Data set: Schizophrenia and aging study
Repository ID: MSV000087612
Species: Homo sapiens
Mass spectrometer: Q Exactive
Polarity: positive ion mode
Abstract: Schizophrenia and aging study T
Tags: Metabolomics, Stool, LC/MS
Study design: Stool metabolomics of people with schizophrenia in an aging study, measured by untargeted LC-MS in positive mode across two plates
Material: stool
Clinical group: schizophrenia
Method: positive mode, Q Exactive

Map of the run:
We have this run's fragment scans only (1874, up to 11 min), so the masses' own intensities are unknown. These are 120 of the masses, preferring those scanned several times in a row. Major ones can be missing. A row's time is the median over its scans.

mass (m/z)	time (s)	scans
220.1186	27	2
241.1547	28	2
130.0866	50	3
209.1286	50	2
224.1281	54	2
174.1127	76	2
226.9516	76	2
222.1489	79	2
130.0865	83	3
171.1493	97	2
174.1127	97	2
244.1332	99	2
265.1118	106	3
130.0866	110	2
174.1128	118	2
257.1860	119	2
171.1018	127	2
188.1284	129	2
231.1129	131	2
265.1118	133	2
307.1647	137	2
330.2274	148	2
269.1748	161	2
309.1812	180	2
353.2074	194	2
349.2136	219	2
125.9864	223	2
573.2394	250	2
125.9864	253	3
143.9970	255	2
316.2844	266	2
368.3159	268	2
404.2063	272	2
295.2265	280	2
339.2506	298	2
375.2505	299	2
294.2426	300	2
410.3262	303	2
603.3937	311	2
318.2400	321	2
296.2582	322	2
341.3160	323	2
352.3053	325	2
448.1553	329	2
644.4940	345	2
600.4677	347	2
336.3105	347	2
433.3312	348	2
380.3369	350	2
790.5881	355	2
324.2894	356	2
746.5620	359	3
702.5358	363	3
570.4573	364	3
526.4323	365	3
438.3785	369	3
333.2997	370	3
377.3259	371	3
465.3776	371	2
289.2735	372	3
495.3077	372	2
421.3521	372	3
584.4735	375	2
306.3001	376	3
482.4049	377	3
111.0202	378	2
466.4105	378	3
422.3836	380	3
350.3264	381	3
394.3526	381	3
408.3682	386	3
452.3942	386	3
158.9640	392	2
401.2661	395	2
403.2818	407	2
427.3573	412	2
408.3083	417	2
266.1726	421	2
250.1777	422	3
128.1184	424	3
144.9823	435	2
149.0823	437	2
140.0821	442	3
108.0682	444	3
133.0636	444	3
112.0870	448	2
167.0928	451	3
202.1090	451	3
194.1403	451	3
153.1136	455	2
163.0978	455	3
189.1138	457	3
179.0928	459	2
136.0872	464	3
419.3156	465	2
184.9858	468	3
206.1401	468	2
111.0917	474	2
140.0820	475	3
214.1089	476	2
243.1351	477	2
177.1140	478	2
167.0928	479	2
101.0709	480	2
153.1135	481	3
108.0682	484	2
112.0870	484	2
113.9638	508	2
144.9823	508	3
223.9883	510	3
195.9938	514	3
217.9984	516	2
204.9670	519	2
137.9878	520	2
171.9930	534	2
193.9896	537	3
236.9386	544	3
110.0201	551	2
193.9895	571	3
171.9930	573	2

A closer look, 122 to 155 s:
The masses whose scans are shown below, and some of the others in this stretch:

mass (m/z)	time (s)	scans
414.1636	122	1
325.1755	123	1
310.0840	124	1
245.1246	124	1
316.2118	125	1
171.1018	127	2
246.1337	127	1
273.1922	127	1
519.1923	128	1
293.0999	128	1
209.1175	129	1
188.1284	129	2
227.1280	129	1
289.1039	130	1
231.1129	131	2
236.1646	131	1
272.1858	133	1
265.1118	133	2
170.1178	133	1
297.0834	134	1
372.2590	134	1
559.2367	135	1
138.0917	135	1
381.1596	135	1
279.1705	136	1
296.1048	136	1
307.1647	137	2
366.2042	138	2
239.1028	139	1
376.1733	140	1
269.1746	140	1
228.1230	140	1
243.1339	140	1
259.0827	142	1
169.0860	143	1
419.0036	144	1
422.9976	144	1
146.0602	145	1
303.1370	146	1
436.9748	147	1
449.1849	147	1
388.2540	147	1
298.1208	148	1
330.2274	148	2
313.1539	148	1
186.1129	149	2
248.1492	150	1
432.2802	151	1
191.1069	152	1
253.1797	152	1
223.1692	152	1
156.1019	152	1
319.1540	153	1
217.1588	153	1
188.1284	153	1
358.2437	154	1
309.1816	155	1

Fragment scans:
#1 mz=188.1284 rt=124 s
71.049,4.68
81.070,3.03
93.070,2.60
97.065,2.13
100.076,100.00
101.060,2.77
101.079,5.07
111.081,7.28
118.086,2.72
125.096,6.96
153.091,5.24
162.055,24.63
The ion is C9H18NO3+. (p = 1.00).
Fragment ions:
m/z 71.049 C4H7O+
m/z 100.076 C5H10NO+ (C4H8O2 lost)
m/z 111.081 C7H11O+ (C2H7NO2 lost)
m/z 125.096 C8H13O+ (CH5NO2 lost)
m/z 153.091 C9H13O2+ (H2O + NH3 lost)

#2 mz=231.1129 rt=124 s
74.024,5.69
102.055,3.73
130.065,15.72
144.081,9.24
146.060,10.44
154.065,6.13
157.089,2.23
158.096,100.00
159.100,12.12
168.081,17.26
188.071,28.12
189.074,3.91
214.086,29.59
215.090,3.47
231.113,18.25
[M+H]+ of Tetrahydroharman-3-carboxylic acid (C13H14N2O2); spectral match. CC1NC(C(=O)O)Cc2c1[nH]c1ccccc21. Class: Alkaloids and derivatives / Harmala alkaloids.
Fragment ions:
m/z 74.024 C2H4NO2+
m/z 102.055 C4H8NO2+
m/z 130.065 C9H8N+ indolylmethyl (quinolinium)
m/z 144.081 C10H10N+ (C3H5NO2 lost)
m/z 146.060 C9H8NO+ (C4H7NO lost)
m/z 154.065 C11H8N+ (C2H7NO2 lost)
m/z 158.096 C11H12N+ (C2H3NO2 lost)
m/z 168.081 C12H10N+ (CH5NO2 lost)
m/z 188.071 C11H10NO2+ (C2H5N lost)
m/z 214.086 C13H12NO2+ (NH3 lost)
m/z 231.113 precursor

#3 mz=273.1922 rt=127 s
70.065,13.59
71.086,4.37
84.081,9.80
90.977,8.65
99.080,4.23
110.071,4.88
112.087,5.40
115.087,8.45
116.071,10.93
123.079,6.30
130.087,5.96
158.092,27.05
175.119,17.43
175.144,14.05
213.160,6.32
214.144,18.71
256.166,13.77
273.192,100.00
[M+H]+ of C12H24N4O3. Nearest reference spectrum Arg-C6:0, CCCCCC(=O)NC(CCCNC(=N)N)C(=O)O; the fit is partial, so an isomer is as likely.
Fragment ions:
m/z 84.081 C5H10N+
m/z 99.080 C6H11O+
m/z 110.071 C5H8N3+
m/z 112.087 C5H10N3+
m/z 115.087 C5H11N2O+
m/z 116.071 C5H10NO2+
m/z 158.092 C6H12N3O2+
m/z 175.119 C6H15N4O2+ (C6H10O lost)
m/z 213.160 C11H21N2O2+ (CH4N2O lost)
m/z 214.144 C11H20NO3+ (CH5N3 lost)
m/z 256.166 C12H22N3O3+ (NH3 lost)
m/z 273.192 precursor

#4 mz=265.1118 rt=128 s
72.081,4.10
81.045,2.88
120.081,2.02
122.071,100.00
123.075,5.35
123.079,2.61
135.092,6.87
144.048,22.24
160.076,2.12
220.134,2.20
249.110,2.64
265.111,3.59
The ion is C12H17N4OS+. (p = 1.00). Likely class: Diazines.
Fragment ions:
m/z 72.081 C4H10N+
m/z 122.071 C6H8N3+
m/z 135.092 C8H11N2+
m/z 144.048 C6H10NOS+
m/z 265.111 precursor

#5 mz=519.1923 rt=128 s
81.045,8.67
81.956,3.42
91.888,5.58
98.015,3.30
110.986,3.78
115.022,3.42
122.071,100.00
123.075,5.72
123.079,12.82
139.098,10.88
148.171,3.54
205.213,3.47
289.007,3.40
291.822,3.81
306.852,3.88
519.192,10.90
Fragments with one fitting formula: 139.098 C6H11N4+, 122.071 C6H8N3+, 81.045 C4H5N2+. No formula scored well. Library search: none.

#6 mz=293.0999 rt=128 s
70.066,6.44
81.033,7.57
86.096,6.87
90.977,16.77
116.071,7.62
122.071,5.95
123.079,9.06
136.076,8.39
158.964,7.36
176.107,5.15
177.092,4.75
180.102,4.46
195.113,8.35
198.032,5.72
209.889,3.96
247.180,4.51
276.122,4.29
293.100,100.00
Fragments with one fitting formula: 136.076 C8H10NO+, 122.071 C6H8N3+, 116.071 C5H10NO2+, 86.096 C5H12N+, 81.033 C5H5O+, 70.066 C4H8N+. Commonly read as 136.076 (tyrosine immonium), 86.096 (leucine or isoleucine immonium), 70.066 (proline immonium), though other structures fit. No formula scored well. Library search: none.

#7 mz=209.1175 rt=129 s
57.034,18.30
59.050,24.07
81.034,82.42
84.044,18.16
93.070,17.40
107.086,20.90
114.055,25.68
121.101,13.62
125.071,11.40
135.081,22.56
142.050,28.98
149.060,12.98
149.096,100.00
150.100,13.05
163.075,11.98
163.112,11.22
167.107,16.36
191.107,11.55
The ion is C12H17O3+. (p = 1.00).
Fragment ions:
m/z 57.034 C3H5O+
m/z 59.050 C3H7O+
m/z 81.034 C5H5O+
m/z 93.070 C7H9+
m/z 107.086 C8H11+
m/z 121.101 C9H13+ (C3H4O3 lost)
m/z 135.081 C9H11O+ (C3H6O2 lost)
m/z 149.060 C9H9O2+ (C3H8O lost)
m/z 149.096 C10H13O+ (C2H4O2 lost)
m/z 163.075 C10H11O2+ (C2H6O lost)
m/z 163.112 C11H15O+ (CH2O2 lost)
m/z 167.107 C10H15O2+ (C2H2O lost)
m/z 191.107 C12H15O2+ (H2O lost)

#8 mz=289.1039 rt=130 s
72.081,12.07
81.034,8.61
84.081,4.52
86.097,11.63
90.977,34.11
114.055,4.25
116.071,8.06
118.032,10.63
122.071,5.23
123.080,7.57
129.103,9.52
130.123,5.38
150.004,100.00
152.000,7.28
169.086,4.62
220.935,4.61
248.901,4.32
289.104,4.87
Best ion formula, uncertain: C12H21N2O2S2+. (p = 0.68).
Fragment ions:
m/z 72.081 C4H10N+
m/z 81.034 C5H5O+
m/z 84.081 C5H10N+
m/z 86.097 C5H12N+
m/z 114.055 C5H8NO2+
m/z 116.071 C5H10NO2+
m/z 118.032 C4H8NOS+
m/z 129.103 C6H13N2O+
m/z 130.123 C7H16NO+
m/z 150.004 C4H8NOS2+
m/z 289.104 precursor

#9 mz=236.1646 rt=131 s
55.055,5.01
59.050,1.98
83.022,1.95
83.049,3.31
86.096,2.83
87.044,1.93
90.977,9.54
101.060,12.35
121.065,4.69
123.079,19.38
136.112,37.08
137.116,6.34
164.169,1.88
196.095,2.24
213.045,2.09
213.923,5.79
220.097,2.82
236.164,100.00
The ion is C14H22NO2+. May be an in-source fragment. (p = 0.98).
Fragment ions:
m/z 55.055 C4H7+
m/z 59.050 C3H7O+
m/z 83.049 C5H7O+
m/z 86.096 C5H12N+
m/z 87.044 C4H7O2+
m/z 101.060 C5H9O2+
m/z 121.065 C8H9O+
m/z 136.112 C9H14N+
m/z 236.164 precursor

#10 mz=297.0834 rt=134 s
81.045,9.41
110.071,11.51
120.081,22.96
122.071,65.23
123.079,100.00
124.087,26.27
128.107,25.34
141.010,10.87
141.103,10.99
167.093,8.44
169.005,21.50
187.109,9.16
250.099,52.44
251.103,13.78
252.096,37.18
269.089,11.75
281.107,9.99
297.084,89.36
[M+H]+ of C12H16N4OS2; best candidate, uncertain: Cc1ncc(Cn2c(C)c(CCO)sc2=S)c(N)n1. (p = 0.68).
Possible structures for C12H16N4OS2 [M+H]+ (probability):
Cc1ncc(Cn2c(C)c(CCO)sc2=S)c(N)n1 (0.68)
something else (0.32)
Fragment ions:
m/z 81.045 C4H5N2+
m/z 110.071 C5H8N3+
m/z 120.081 C8H10N+
m/z 122.071 C6H8N3+
m/z 123.079 C6H9N3+•
m/z 124.087 C6H10N3+
m/z 128.107 C7H14NO+
m/z 141.103 C7H13N2O+
m/z 167.093 C7H11N4O+
m/z 269.089 C11H17N4S2+ (CO lost)
m/z 297.084 precursor

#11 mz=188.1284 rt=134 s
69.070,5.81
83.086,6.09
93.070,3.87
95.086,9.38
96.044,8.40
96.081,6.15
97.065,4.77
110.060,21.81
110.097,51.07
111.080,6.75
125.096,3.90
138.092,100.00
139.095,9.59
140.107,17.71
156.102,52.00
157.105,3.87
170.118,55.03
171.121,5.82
Ion C9H18NO3+, likely [M+H]+ of C9H17NO3; structure open. (p = 0.99).
Fragment ions:
m/z 69.070 C5H9+
m/z 83.086 C6H11+
m/z 95.086 C7H11+ (C2H7NO3 lost)
m/z 96.044 C5H6NO+
m/z 96.081 C6H10N+ (C3H8O3 lost)
m/z 97.065 C6H9O+ (C3H9NO2 lost)
m/z 110.060 C6H8NO+
m/z 110.097 C7H12N+ (C2H6O3 lost)
m/z 111.080 C7H11O+ (C2H7NO2 lost)
m/z 138.092 C8H12NO+
m/z 140.107 C8H14NO+ (CH4O2 lost)
m/z 156.102 C8H14NO2+ (CH4O lost)
m/z 170.118 C9H16NO2+ (H2O lost)

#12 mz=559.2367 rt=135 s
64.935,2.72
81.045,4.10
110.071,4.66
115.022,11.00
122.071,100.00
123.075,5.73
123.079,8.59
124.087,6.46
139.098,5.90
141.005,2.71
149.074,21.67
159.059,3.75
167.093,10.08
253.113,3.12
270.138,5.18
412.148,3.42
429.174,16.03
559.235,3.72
Ion C23H39N6O6S2+, likely [M+H]+ of C23H38N6O6S2; structure open. (p = 0.79).
Possible structures for C23H38N6O6S2 [M+H]+ (probability):
CC(=C(CCO)SSCCNC(=O)CCNC(=O)C(O)C(C)(C)CO)N(C=O)Cc1cnc(C)nc1N (in silico) (0.10)
something else (0.90)
Fragment ions:
m/z 81.045 C4H5N2+
m/z 110.071 C5H8N3+
m/z 115.022 C5H7OS+
m/z 122.071 C6H8N3+
m/z 124.087 C6H10N3+
m/z 139.098 C6H11N4+
m/z 149.074 C5H13N2OS+
m/z 167.093 C7H11N4O+
m/z 429.174 C17H29N6O3S2+
m/z 559.235 precursor

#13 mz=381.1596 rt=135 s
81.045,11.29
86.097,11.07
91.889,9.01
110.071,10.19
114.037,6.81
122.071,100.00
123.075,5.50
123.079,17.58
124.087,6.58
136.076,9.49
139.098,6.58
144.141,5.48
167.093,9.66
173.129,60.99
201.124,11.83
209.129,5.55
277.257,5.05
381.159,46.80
Fragments with one fitting formula: 173.129 C8H17N2O2+, 167.093 C7H11N4O+, 139.098 C6H11N4+, 136.076 C8H10NO+, 124.087 C6H10N3+, 122.071 C6H8N3+, 110.071 C5H8N3+, 86.097 C5H12N+, 81.045 C4H5N2+. No formula scored well. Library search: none.

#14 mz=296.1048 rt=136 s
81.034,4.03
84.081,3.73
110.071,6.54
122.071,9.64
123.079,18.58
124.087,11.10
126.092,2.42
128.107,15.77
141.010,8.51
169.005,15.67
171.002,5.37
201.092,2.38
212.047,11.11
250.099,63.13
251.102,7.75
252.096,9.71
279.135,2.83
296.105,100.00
Ion C15H19ClNO3+, likely [M+H]+ of C15H18ClNO3; structure open. (p = 0.90). Likely class: Carboxylic acids and derivatives.
Fragment ions:
m/z 81.034 C5H5O+
m/z 84.081 C5H10N+
m/z 128.107 C7H14NO+
m/z 141.010 C7H6ClO+
m/z 169.005 C8H6ClO2+
m/z 212.047 C10H11ClNO2+ (C5H8O lost)
m/z 250.099 C14H17ClNO+ (CH2O2 lost)
m/z 296.105 precursor

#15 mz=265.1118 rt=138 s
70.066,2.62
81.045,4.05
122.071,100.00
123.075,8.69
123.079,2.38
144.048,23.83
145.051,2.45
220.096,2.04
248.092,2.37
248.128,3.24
The ion is C12H17N4OS+. (p = 1.00). Likely class: Diazines.
Fragment ions:
m/z 81.045 C4H5N2+
m/z 122.071 C6H8N3+
m/z 144.048 C6H10NOS+

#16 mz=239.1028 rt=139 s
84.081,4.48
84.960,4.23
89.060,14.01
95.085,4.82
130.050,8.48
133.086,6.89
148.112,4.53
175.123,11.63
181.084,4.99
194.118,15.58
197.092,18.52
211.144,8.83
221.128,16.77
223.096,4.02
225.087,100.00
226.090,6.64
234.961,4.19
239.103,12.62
Ion C11H15N2O4+, likely [M+H]+ of C11H14N2O4; structure open. (p = 0.92).
Fragment ions:
m/z 84.081 C5H10N+
m/z 89.060 C4H9O2+
m/z 95.085 C7H11+
m/z 130.050 C5H8NO3+
m/z 148.112 C10H14N+ (CHNO4 lost)
m/z 197.092 C9H13N2O3+ (C2H2O lost)
m/z 225.087 C10H13N2O4+ (CH2 lost)
m/z 239.103 precursor

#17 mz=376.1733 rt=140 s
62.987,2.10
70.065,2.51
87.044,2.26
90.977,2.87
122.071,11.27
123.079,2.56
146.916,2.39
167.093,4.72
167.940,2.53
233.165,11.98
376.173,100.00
The ion is C18H27NNaO6+. Another ion of the same compound would help confirm this.

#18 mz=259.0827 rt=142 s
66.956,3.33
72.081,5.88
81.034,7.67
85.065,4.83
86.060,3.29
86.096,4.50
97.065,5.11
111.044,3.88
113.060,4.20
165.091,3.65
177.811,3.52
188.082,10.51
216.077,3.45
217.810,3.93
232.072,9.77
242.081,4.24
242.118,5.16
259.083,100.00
Best ion formula, uncertain: C12H11N4O3+.

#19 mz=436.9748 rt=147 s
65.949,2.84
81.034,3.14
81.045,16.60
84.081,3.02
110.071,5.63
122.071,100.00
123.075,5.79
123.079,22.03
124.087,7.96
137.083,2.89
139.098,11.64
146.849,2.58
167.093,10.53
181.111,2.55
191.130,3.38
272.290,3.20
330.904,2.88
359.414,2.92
Fragments with one fitting formula: 167.093 C7H11N4O+, 139.098 C6H11N4+, 124.087 C6H10N3+, 122.071 C6H8N3+, 110.071 C5H8N3+, 81.045 C4H5N2+. No formula scored well. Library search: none.

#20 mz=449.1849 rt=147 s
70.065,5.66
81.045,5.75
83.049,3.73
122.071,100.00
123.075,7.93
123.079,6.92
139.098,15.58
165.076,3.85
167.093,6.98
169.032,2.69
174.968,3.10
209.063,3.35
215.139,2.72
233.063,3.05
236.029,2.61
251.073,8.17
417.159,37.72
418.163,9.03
Best ion formula, uncertain: C21H29N4O5S+. (p = 0.57).
Fragment ions:
m/z 70.065 C4H8N+
m/z 81.045 C4H5N2+
m/z 122.071 C6H8N3+
m/z 139.098 C6H11N4+
m/z 167.093 C7H11N4O+
m/z 251.073 C13H15O3S+
m/z 417.159 C20H25N4O4S+ (CH4O lost)

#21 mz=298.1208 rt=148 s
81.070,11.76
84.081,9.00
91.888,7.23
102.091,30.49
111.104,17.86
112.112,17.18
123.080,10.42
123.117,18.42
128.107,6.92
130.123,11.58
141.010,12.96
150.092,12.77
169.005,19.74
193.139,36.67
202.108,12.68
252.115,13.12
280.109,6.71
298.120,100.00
Ion C15H21ClNO3+, likely [M+H]+ of C15H20ClNO3; structure open. This scan alone may not settle the call. (p = 0.71).
Possible structures for C15H20ClNO3 [M+H]+ (probability):
4-[4-(4-chlorophenyl)-4-hydroxypiperidin-1-yl]butanoic acid, O=C(O)CCCN1CCC(O)(c2ccc(Cl)cc2)CC1 (0.24)
something else (0.76)
Fragment ions:
m/z 81.070 C6H9+
m/z 84.081 C5H10N+
m/z 102.091 C5H12NO+
m/z 112.112 C7H14N+
m/z 123.080 C8H11O+
m/z 123.117 C9H15+
m/z 128.107 C7H14NO+
m/z 130.123 C7H16NO+
m/z 141.010 C7H6ClO+
m/z 150.092 C9H12NO+
m/z 169.005 C8H6ClO2+
m/z 252.115 C14H19ClNO+ (CH2O2 lost)
m/z 280.109 C15H19ClNO2+ (H2O lost)
m/z 298.120 precursor

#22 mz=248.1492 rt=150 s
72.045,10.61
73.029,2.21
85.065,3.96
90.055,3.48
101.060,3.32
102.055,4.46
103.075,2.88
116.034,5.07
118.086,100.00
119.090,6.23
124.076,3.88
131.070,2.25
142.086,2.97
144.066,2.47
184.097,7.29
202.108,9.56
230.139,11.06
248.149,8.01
The ion is C11H22NO5+. (p = 1.00). Likely class: Carboxylic acids and derivatives.
Fragment ions:
m/z 72.045 C3H6NO+
m/z 102.055 C4H8NO2+
m/z 116.034 C4H6NO3+
m/z 118.086 C5H12NO2+
m/z 184.097 C9H14NO3+
m/z 202.108 C9H16NO4+ (C2H6O lost)
m/z 230.139 C11H20NO4+ (H2O lost)
m/z 248.149 precursor

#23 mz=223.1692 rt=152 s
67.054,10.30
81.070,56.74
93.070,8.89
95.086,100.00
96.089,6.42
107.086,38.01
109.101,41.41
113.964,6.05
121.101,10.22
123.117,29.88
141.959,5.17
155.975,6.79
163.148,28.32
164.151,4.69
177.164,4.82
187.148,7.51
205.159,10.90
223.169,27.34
The ion is C14H23O2+. (p = 1.00).
Fragment ions:
m/z 67.054 C5H7+
m/z 81.070 C6H9+
m/z 93.070 C7H9+
m/z 95.086 C7H11+
m/z 107.086 C8H11+
m/z 109.101 C8H13+
m/z 121.101 C9H13+
m/z 123.117 C9H15+
m/z 163.148 C12H19+ (C2H4O2 lost)
m/z 177.164 C13H21+ (CH2O2 lost)
m/z 187.148 C14H19+ (2 H2O lost)
m/z 205.159 C14H21O+ (H2O lost)
m/z 223.169 precursor

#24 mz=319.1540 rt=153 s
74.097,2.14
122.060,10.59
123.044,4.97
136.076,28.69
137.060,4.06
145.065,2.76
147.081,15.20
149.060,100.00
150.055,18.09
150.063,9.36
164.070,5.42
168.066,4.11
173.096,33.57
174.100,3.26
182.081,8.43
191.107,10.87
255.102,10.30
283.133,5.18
Ion C18H23O5+, likely [M+H]+ of C18H22O5; structure open. (p = 0.72).
Fragment ions:
m/z 123.044 C7H7O2+
m/z 137.060 C8H9O2+
m/z 147.081 C10H11O+
m/z 149.060 C9H9O2+
m/z 173.096 C12H13O+
m/z 191.107 C12H15O2+
m/z 255.102 C16H15O3+
m/z 283.133 C18H19O3+ (2 H2O lost)

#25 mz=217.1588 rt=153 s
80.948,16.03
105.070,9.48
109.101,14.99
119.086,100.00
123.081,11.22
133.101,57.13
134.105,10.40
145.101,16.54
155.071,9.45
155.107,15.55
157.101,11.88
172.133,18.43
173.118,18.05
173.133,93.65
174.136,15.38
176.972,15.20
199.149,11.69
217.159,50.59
The ion is C15H21O+. (p = 1.00).
Fragment ions:
m/z 105.070 C8H9+
m/z 109.101 C8H13+
m/z 119.086 C9H11+ (C6H10O lost)
m/z 123.081 C8H11O+ (C7H10 lost)
m/z 133.101 C10H13+ (C5H8O lost)
m/z 145.101 C11H13+ (C4H8O lost)
m/z 157.101 C12H13+ (C3H8O lost)
m/z 173.133 C13H17+ (C2H4O lost)
m/z 199.149 C15H19+ (H2O lost)
m/z 217.159 precursor

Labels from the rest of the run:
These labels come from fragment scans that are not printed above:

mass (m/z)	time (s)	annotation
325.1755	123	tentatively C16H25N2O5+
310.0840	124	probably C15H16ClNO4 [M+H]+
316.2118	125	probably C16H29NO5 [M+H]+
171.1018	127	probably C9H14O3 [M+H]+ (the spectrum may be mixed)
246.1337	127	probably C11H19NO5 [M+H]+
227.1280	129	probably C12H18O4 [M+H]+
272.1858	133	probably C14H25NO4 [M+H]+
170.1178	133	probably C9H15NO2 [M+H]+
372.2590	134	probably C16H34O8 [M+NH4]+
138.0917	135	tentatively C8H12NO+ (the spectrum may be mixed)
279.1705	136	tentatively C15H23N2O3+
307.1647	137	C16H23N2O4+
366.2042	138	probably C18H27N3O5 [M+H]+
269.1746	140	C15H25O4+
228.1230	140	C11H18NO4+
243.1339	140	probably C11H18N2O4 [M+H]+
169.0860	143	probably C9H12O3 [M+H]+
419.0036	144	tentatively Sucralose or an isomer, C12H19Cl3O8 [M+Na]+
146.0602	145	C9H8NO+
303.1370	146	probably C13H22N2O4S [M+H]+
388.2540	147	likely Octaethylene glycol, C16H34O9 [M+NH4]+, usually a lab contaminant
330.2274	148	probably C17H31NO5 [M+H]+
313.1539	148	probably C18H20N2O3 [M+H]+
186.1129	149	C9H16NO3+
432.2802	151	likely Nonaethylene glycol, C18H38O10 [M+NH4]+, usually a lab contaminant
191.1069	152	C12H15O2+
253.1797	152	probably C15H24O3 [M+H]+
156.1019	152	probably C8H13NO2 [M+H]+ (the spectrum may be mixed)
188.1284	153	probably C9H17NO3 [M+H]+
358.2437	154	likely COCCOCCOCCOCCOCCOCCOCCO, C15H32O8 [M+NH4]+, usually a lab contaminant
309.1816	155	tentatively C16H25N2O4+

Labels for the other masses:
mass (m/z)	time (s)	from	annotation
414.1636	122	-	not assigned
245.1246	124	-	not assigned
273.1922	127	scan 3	tentatively Arg-C6:0 or an isomer, C12H24N4O3 [M+H]+
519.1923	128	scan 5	not assigned
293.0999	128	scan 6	not assigned
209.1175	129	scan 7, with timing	probably [M+H-H2O]+ of the molecule that gives 227.1280 (C12H18O4)
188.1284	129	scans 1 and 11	probably C9H17NO3 [M+H]+
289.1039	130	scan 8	tentatively C12H21N2O2S2+
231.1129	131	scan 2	putatively Tetrahydroharman-3-carboxylic acid, C13H14N2O2 [M+H]+
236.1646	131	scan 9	C14H22NO2+
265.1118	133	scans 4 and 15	C12H17N4OS+
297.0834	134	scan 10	tentatively Cc1ncc(Cn2c(C)c(CCO)sc2=S)c(N)n1, C12H16N4OS2 [M+H]+
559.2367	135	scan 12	probably C23H38N6O6S2 [M+H]+
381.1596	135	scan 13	not assigned
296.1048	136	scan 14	probably C15H18ClNO3 [M+H]+
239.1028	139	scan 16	probably C11H14N2O4 [M+H]+
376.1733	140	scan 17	probably C18H27NNaO6+
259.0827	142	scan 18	tentatively C12H11N4O3+
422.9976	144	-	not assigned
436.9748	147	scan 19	not assigned
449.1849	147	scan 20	tentatively C21H29N4O5S+
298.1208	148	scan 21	probably C15H20ClNO3 [M+H]+
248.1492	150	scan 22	C11H22NO5+
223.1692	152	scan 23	C14H23O2+
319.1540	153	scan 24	probably C18H22O5 [M+H]+
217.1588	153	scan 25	C15H21O+

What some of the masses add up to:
- At 129 s, 2 masses probably come from one molecule, C12H18O4: 227.1280 [M+H]+ and 209.1175 [M+H-H2O]+.